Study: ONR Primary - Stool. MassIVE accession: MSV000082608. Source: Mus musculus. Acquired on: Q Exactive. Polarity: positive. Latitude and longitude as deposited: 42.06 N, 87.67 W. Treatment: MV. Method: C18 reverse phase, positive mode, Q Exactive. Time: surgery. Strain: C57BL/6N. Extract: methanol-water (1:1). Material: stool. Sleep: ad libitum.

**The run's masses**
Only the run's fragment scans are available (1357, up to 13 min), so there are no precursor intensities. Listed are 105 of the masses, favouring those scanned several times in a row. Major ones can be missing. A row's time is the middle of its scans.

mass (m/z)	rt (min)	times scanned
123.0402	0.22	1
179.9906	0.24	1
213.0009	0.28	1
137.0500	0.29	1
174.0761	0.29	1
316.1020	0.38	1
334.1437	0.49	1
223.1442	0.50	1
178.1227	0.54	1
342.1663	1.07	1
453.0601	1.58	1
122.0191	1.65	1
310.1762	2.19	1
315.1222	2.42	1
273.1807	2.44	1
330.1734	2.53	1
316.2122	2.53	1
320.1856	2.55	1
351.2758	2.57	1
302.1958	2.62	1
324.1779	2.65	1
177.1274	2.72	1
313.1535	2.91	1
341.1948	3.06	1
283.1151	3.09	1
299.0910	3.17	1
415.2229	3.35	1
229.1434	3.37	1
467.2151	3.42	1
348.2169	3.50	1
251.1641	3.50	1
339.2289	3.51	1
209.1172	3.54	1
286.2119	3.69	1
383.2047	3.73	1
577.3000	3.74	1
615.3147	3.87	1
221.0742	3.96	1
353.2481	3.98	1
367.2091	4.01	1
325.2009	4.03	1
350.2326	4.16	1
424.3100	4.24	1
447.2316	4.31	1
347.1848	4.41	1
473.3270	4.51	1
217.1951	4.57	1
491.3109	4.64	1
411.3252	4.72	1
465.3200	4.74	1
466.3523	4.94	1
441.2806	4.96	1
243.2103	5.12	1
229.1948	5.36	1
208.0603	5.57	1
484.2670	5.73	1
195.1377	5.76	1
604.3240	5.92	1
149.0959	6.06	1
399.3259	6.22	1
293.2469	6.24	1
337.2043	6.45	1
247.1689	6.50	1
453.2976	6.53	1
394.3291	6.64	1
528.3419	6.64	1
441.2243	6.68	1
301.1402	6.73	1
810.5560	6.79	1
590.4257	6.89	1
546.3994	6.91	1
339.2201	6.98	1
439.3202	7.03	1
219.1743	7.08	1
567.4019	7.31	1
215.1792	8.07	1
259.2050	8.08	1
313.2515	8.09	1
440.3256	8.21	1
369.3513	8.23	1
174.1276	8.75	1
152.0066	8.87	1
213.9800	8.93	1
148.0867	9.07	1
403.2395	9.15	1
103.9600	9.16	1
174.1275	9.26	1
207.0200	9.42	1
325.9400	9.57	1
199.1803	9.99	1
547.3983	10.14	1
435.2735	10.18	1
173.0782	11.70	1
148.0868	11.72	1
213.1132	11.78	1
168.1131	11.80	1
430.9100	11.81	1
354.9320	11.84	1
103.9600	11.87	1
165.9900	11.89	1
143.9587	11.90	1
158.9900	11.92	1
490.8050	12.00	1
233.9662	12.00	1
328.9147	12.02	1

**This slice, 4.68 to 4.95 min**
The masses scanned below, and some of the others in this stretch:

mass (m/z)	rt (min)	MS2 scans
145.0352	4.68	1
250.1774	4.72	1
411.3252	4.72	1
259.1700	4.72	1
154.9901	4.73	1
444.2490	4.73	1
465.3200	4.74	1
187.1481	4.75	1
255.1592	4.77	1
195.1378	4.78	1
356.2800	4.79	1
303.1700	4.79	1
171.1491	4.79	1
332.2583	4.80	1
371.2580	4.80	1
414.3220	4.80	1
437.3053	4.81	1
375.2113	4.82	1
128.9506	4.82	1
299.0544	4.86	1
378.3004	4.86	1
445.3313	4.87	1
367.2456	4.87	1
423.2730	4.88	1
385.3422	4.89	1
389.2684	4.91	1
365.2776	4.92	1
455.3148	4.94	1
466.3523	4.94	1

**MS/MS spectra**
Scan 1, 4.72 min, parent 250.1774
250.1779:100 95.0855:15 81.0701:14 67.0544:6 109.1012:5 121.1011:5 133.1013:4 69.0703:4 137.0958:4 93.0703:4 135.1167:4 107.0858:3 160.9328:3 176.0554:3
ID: Ion C13H25NNaO2+, likely [M+Na]+ of C13H25NO2; structure open. Another ion of the same compound would help confirm this. Confidence 0.80.
Peaks:
- 67.0544 = C5H7+
- 69.0703 = C5H9+
- 81.0701 = C6H9+
- 93.0703 = C7H9+
- 95.0855 = C7H11+
- 107.0858 = C8H11+
- 109.1012 = C8H13+
- 121.1011 = C9H13+
- 133.1013 = C10H13+
- 135.1167 = C10H15+
- 137.0958 = C9H13O+
- 250.1779 = C13H25NNaO2+ precursor

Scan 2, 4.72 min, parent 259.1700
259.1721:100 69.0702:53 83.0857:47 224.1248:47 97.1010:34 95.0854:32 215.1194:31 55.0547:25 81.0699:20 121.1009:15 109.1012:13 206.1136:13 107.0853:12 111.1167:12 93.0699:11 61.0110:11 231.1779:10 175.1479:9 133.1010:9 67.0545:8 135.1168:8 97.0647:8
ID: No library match. Formula: undetermined. Low-mass fragments fit 135.1168 C10H15+, 133.1010 C10H13+, 121.1009 C9H13+, 111.1167 C8H15+, 109.1012 C8H13+, 107.0853 C8H11+, 97.1010 C7H13+, 97.0647 C6H9O+, 95.0854 C7H11+, 93.0699 C7H9+, 83.0857 C6H11+, 81.0699 C6H9+, 69.0702 C5H9+, 67.0545 C5H7+, 55.0547 C4H7+.

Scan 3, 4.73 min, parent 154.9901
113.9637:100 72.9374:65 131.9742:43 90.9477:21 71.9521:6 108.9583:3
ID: Reads as inorganic or metal-containing ion. Confidence 0.80.

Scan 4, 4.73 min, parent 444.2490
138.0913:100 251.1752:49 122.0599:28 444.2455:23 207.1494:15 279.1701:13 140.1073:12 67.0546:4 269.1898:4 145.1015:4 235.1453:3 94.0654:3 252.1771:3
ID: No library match. Ranked ion formulas (unconfirmed): C24H34N3O5+, score 0.53. If right, neutral C24H33N3O5, [M+H]+. Assuming C24H34N3O5+: fragment formulas: 279.1701 C15H23N2O3+, 251.1752 C14H23N2O2+, 207.1494 C12H19N2O+, 140.1073 C8H14NO+, 138.0913 C8H12NO+, 122.0599 C7H8NO+.

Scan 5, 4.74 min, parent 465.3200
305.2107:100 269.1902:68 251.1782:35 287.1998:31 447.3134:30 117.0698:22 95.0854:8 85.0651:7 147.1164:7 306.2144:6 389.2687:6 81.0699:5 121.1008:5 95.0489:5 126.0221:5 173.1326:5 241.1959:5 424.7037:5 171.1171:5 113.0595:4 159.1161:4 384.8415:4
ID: Ion C27H45O6+, likely [M+H]+ of C27H44O6; structure open. Confidence 0.92. Likely class: Steroids and steroid derivatives.
Peaks:
- 81.0699 = C6H9+
- 85.0651 = C5H9O+
- 95.0489 = C6H7O+
- 95.0854 = C7H11+
- 113.0595 = C6H9O2+
- 117.0698 = C9H9+
- 121.1008 = C9H13+
- 147.1164 = C11H15+
- 159.1161 = C12H15+
- 171.1171 = C13H15+
- 173.1326 = C13H17+
- 241.1959 = C18H25+
- 287.1998 = C19H27O2+
- 305.2107 = C19H29O3+
- 389.2687 = C24H37O4+

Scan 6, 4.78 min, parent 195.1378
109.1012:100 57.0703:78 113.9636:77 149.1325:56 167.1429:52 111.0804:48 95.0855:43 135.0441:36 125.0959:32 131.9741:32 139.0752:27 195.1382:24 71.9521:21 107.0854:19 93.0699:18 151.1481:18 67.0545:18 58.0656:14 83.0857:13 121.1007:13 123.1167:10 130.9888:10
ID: Ion C12H19O2+, likely [M+H]+ of C12H18O2; structure open. Confidence 0.73.
Peaks:
- 57.0703 = C4H9+
- 67.0545 = C5H7+
- 83.0857 = C6H11+
- 93.0699 = C7H9+
- 95.0855 = C7H11+
- 107.0854 = C8H11+
- 109.1012 = C8H13+
- 111.0804 = C7H11O+
- 121.1007 = C9H13+
- 123.1167 = C9H15+
- 125.0959 = C8H13O+
- 139.0752 = C8H11O2+
- 149.1325 = C11H17+
- 151.1481 = C11H19+
- 167.1429 = C11H19O+
- 195.1382 = C12H19O2+ precursor

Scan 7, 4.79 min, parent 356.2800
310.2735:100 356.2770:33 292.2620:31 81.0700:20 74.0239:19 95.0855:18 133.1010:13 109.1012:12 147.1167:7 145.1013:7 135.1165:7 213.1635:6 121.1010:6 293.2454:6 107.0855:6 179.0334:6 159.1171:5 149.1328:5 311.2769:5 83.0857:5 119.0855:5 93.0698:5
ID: Ion C20H38NO4+, likely [M+H]+ of C20H37NO4; structure open. This scan alone may not settle the call. Confidence 0.83.
Candidates for C20H37NO4 [M+H]+, with the chance of each:
- 18-(carboxymethylamino)octadec-9-enoic acid, O=C(O)CCCCCCCC=CCCCCCCCCNCC(=O)O 0.06
- NC(CCCCCCCCC=CCCCCCCCC(=O)O)C(=O)O (in silico) 0.05
- other 0.89
Peaks:
- 74.0239 = C2H4NO2+
- 81.0700 = C6H9+
- 83.0857 = C6H11+
- 93.0698 = C7H9+
- 95.0855 = C7H11+
- 107.0855 = C8H11+
- 109.1012 = C8H13+
- 119.0855 = C9H11+
- 121.1010 = C9H13+
- 133.1010 = C10H13+
- 135.1165 = C10H15+
- 145.1013 = C11H13+
- 147.1167 = C11H15+
- 149.1328 = C11H17+
- 159.1171 = C12H15+
- 310.2735 = C19H36NO2+
- 356.2770 = C20H38NO4+ precursor

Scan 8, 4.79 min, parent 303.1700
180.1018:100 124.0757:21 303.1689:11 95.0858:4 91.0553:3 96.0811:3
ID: Best ion formula, uncertain: C17H23N2O3+. Confidence 0.53.
Peaks:
- 124.0757 = C7H10NO+
- 180.1018 = C10H14NO2+
- 303.1689 = C17H23N2O3+ precursor

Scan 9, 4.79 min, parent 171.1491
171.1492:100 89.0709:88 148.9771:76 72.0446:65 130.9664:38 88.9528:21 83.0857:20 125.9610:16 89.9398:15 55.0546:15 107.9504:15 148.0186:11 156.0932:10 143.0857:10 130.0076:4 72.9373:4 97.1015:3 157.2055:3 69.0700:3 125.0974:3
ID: [M+H]+ of C9H18N2O; best candidate, uncertain: 3-Cyclohexyl-1,1-dimethylurea, CN(C)C(=O)NC1CCCCC1.

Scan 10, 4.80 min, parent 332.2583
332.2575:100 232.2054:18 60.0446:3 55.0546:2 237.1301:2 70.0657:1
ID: The ion is C21H34NO2+. Confidence 0.99.
Peaks:
- 55.0546 = C4H7+
- 60.0446 = C2H6NO+
- 70.0657 = C4H8N+
- 232.2054 = C16H26N+
- 332.2575 = C21H34NO2+ precursor

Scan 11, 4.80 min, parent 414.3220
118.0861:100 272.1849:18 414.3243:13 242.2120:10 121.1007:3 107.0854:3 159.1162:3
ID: Ion C23H44NO5+, likely [M+H]+ of C23H43NO5; structure open. This scan alone may not settle the call. Confidence 0.72.
Peaks:
- 118.0861 = C5H12NO2+
- 242.2120 = C14H28NO2+
- 272.1849 = C14H26NO4+
- 414.3243 = C23H44NO5+ precursor

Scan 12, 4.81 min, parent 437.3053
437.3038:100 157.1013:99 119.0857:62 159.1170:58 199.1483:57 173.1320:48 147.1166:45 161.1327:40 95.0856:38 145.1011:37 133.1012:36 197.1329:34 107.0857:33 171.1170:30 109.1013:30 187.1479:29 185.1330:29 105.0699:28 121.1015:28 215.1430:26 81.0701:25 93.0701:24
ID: The ion is C29H41O3+. Confidence 0.97.
Peaks:
- 81.0701 = C6H9+
- 93.0701 = C7H9+
- 95.0856 = C7H11+
- 105.0699 = C8H9+
- 107.0857 = C8H11+
- 109.1013 = C8H13+
- 119.0857 = C9H11+
- 121.1015 = C9H13+
- 133.1012 = C10H13+
- 145.1011 = C11H13+
- 147.1166 = C11H15+
- 157.1013 = C12H13+
- 159.1170 = C12H15+
- 161.1327 = C12H17+
- 171.1170 = C13H15+
- 173.1320 = C13H17+
- 185.1330 = C14H17+
- 187.1479 = C14H19+
- 197.1329 = C15H17+
- 199.1483 = C15H19+
- 215.1430 = C15H19O+
- 437.3038 = C29H41O3+ precursor

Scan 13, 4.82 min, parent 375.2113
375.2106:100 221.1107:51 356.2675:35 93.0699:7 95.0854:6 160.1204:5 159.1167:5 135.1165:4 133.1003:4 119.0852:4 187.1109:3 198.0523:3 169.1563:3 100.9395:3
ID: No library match. Formula: undetermined. Low-mass fragments fit 159.1167 C12H15+, 135.1165 C10H15+, 119.0852 C9H11+, 95.0854 C7H11+, 93.0699 C7H9+.

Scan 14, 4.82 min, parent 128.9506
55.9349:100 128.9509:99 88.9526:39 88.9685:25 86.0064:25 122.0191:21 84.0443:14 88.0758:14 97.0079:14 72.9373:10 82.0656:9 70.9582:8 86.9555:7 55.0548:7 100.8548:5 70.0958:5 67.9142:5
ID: Reads as inorganic or metal-containing ion. Confidence 0.80.

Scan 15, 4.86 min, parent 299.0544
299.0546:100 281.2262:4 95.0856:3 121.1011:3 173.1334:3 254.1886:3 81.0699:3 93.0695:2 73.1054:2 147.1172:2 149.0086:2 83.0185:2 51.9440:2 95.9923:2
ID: The ion is C16H11O6+. This scan alone may not settle the call.

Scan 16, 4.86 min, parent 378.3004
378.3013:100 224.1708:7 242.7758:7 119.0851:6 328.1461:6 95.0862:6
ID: Best ion formula, uncertain: C23H40NO3+.

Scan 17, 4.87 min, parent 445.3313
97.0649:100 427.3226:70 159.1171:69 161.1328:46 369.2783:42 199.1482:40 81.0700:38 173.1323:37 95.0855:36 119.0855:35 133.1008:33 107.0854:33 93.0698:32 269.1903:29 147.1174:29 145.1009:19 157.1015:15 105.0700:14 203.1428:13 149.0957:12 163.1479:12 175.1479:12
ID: Ion C28H45O4+, likely [M+H]+ of C28H44O4; structure open. Confidence 0.72.
Peaks:
- 81.0700 = C6H9+
- 93.0698 = C7H9+
- 95.0855 = C7H11+
- 97.0649 = C6H9O+
- 105.0700 = C8H9+
- 107.0854 = C8H11+
- 119.0855 = C9H11+
- 133.1008 = C10H13+
- 145.1009 = C11H13+
- 147.1174 = C11H15+
- 149.0957 = C10H13O+
- 157.1015 = C12H13+
- 159.1171 = C12H15+
- 161.1328 = C12H17+
- 163.1479 = C12H19+
- 173.1323 = C13H17+
- 175.1479 = C13H19+
- 199.1482 = C15H19+
- 203.1428 = C14H19O+
- 269.1903 = C19H25O+
- 369.2783 = C25H37O2+

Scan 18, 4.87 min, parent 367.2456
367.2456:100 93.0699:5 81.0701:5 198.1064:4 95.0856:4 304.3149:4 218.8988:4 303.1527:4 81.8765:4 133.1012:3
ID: Best ion formula, uncertain: C19H36NaO5+. This scan alone may not settle the call.

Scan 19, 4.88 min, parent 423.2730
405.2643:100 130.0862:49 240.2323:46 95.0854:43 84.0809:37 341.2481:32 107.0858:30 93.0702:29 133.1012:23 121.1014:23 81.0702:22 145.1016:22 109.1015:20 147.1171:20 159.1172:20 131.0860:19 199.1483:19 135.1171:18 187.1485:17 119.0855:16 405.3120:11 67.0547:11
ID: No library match. Formula: undetermined. Low-mass fragments fit 159.1172 C12H15+, 147.1171 C11H15+, 145.1016 C11H13+, 135.1171 C10H15+, 133.1012 C10H13+, 131.0860 C10H11+, 130.0862 C6H12NO2+, 121.1014 C9H13+, 119.0855 C9H11+, 109.1015 C8H13+, 107.0858 C8H11+, 95.0854 C7H11+, 93.0702 C7H9+, 84.0809 C5H10N+, 81.0702 C6H9+, 67.0547 C5H7+. Often a marker: 84.0809 (lysine or pipecolate immonium); isomers are possible.

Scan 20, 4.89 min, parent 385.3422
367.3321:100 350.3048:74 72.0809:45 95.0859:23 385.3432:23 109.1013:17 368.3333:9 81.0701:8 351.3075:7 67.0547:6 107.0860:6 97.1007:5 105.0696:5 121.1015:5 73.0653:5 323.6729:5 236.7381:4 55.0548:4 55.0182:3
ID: Ion C22H45N2O3+, likely [M+H]+ of C22H44N2O3; structure open. Confidence 0.97.
Peaks:
- 55.0548 = C4H7+
- 67.0547 = C5H7+
- 72.0809 = C4H10N+
- 73.0653 = C4H9O+
- 81.0701 = C6H9+
- 95.0859 = C7H11+
- 97.1007 = C7H13+
- 105.0696 = C8H9+
- 107.0860 = C8H11+
- 109.1013 = C8H13+
- 121.1015 = C9H13+
- 350.3048 = C22H40NO2+
- 367.3321 = C22H43N2O2+
- 385.3432 = C22H45N2O3+ precursor

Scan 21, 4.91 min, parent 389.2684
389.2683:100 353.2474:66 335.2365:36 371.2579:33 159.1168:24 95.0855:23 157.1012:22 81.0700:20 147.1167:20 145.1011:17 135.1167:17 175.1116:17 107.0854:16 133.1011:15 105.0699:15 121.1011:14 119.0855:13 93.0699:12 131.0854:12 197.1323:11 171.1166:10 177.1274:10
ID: The ion is C24H37O4+. Confidence 1.00.
Peaks:
- 81.0700 = C6H9+
- 93.0699 = C7H9+
- 95.0855 = C7H11+
- 105.0699 = C8H9+
- 107.0854 = C8H11+
- 119.0855 = C9H11+
- 121.1011 = C9H13+
- 131.0854 = C10H11+
- 133.1011 = C10H13+
- 135.1167 = C10H15+
- 145.1011 = C11H13+
- 147.1167 = C11H15+
- 157.1012 = C12H13+
- 159.1168 = C12H15+
- 171.1166 = C13H15+
- 175.1116 = C12H15O+
- 177.1274 = C12H17O+
- 197.1323 = C15H17+
- 335.2365 = C24H31O+
- 353.2474 = C24H33O2+
- 371.2579 = C24H35O3+
- 389.2683 = C24H37O4+ precursor

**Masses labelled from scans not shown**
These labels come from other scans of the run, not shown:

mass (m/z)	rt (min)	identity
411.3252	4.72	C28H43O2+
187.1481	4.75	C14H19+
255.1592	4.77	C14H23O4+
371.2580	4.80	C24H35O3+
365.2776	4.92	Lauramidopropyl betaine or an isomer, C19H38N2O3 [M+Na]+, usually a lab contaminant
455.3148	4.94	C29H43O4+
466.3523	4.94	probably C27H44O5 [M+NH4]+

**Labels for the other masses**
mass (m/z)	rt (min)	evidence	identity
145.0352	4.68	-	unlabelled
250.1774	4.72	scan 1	probably C13H25NO2 [M+Na]+
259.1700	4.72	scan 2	unlabelled
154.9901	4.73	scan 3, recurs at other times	probably an inorganic or metal-containing ion (perhaps background, or a peak's tail)
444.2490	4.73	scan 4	unlabelled
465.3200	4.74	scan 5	probably C27H44O6 [M+H]+
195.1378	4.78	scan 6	probably C12H18O2 [M+H]+
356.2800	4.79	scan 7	probably C20H37NO4 [M+H]+
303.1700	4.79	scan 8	tentatively C17H23N2O3+
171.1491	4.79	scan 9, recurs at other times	tentatively 3-Cyclohexyl-1,1-dimethylurea, C9H18N2O [M+H]+ (perhaps background, or a peak's tail)
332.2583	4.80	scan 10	C21H34NO2+
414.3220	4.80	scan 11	probably C23H43NO5 [M+H]+
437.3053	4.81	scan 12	C29H41O3+
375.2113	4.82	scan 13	unlabelled
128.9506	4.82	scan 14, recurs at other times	probably an inorganic or metal-containing ion (perhaps background, or a peak's tail)
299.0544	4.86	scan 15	probably C16H11O6+
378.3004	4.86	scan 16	tentatively C23H40NO3+
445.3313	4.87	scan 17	probably C28H44O4 [M+H]+
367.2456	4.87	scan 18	tentatively C19H36NaO5+
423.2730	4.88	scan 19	unlabelled
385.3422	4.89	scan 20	probably C22H44N2O3 [M+H]+
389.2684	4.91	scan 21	C24H37O4+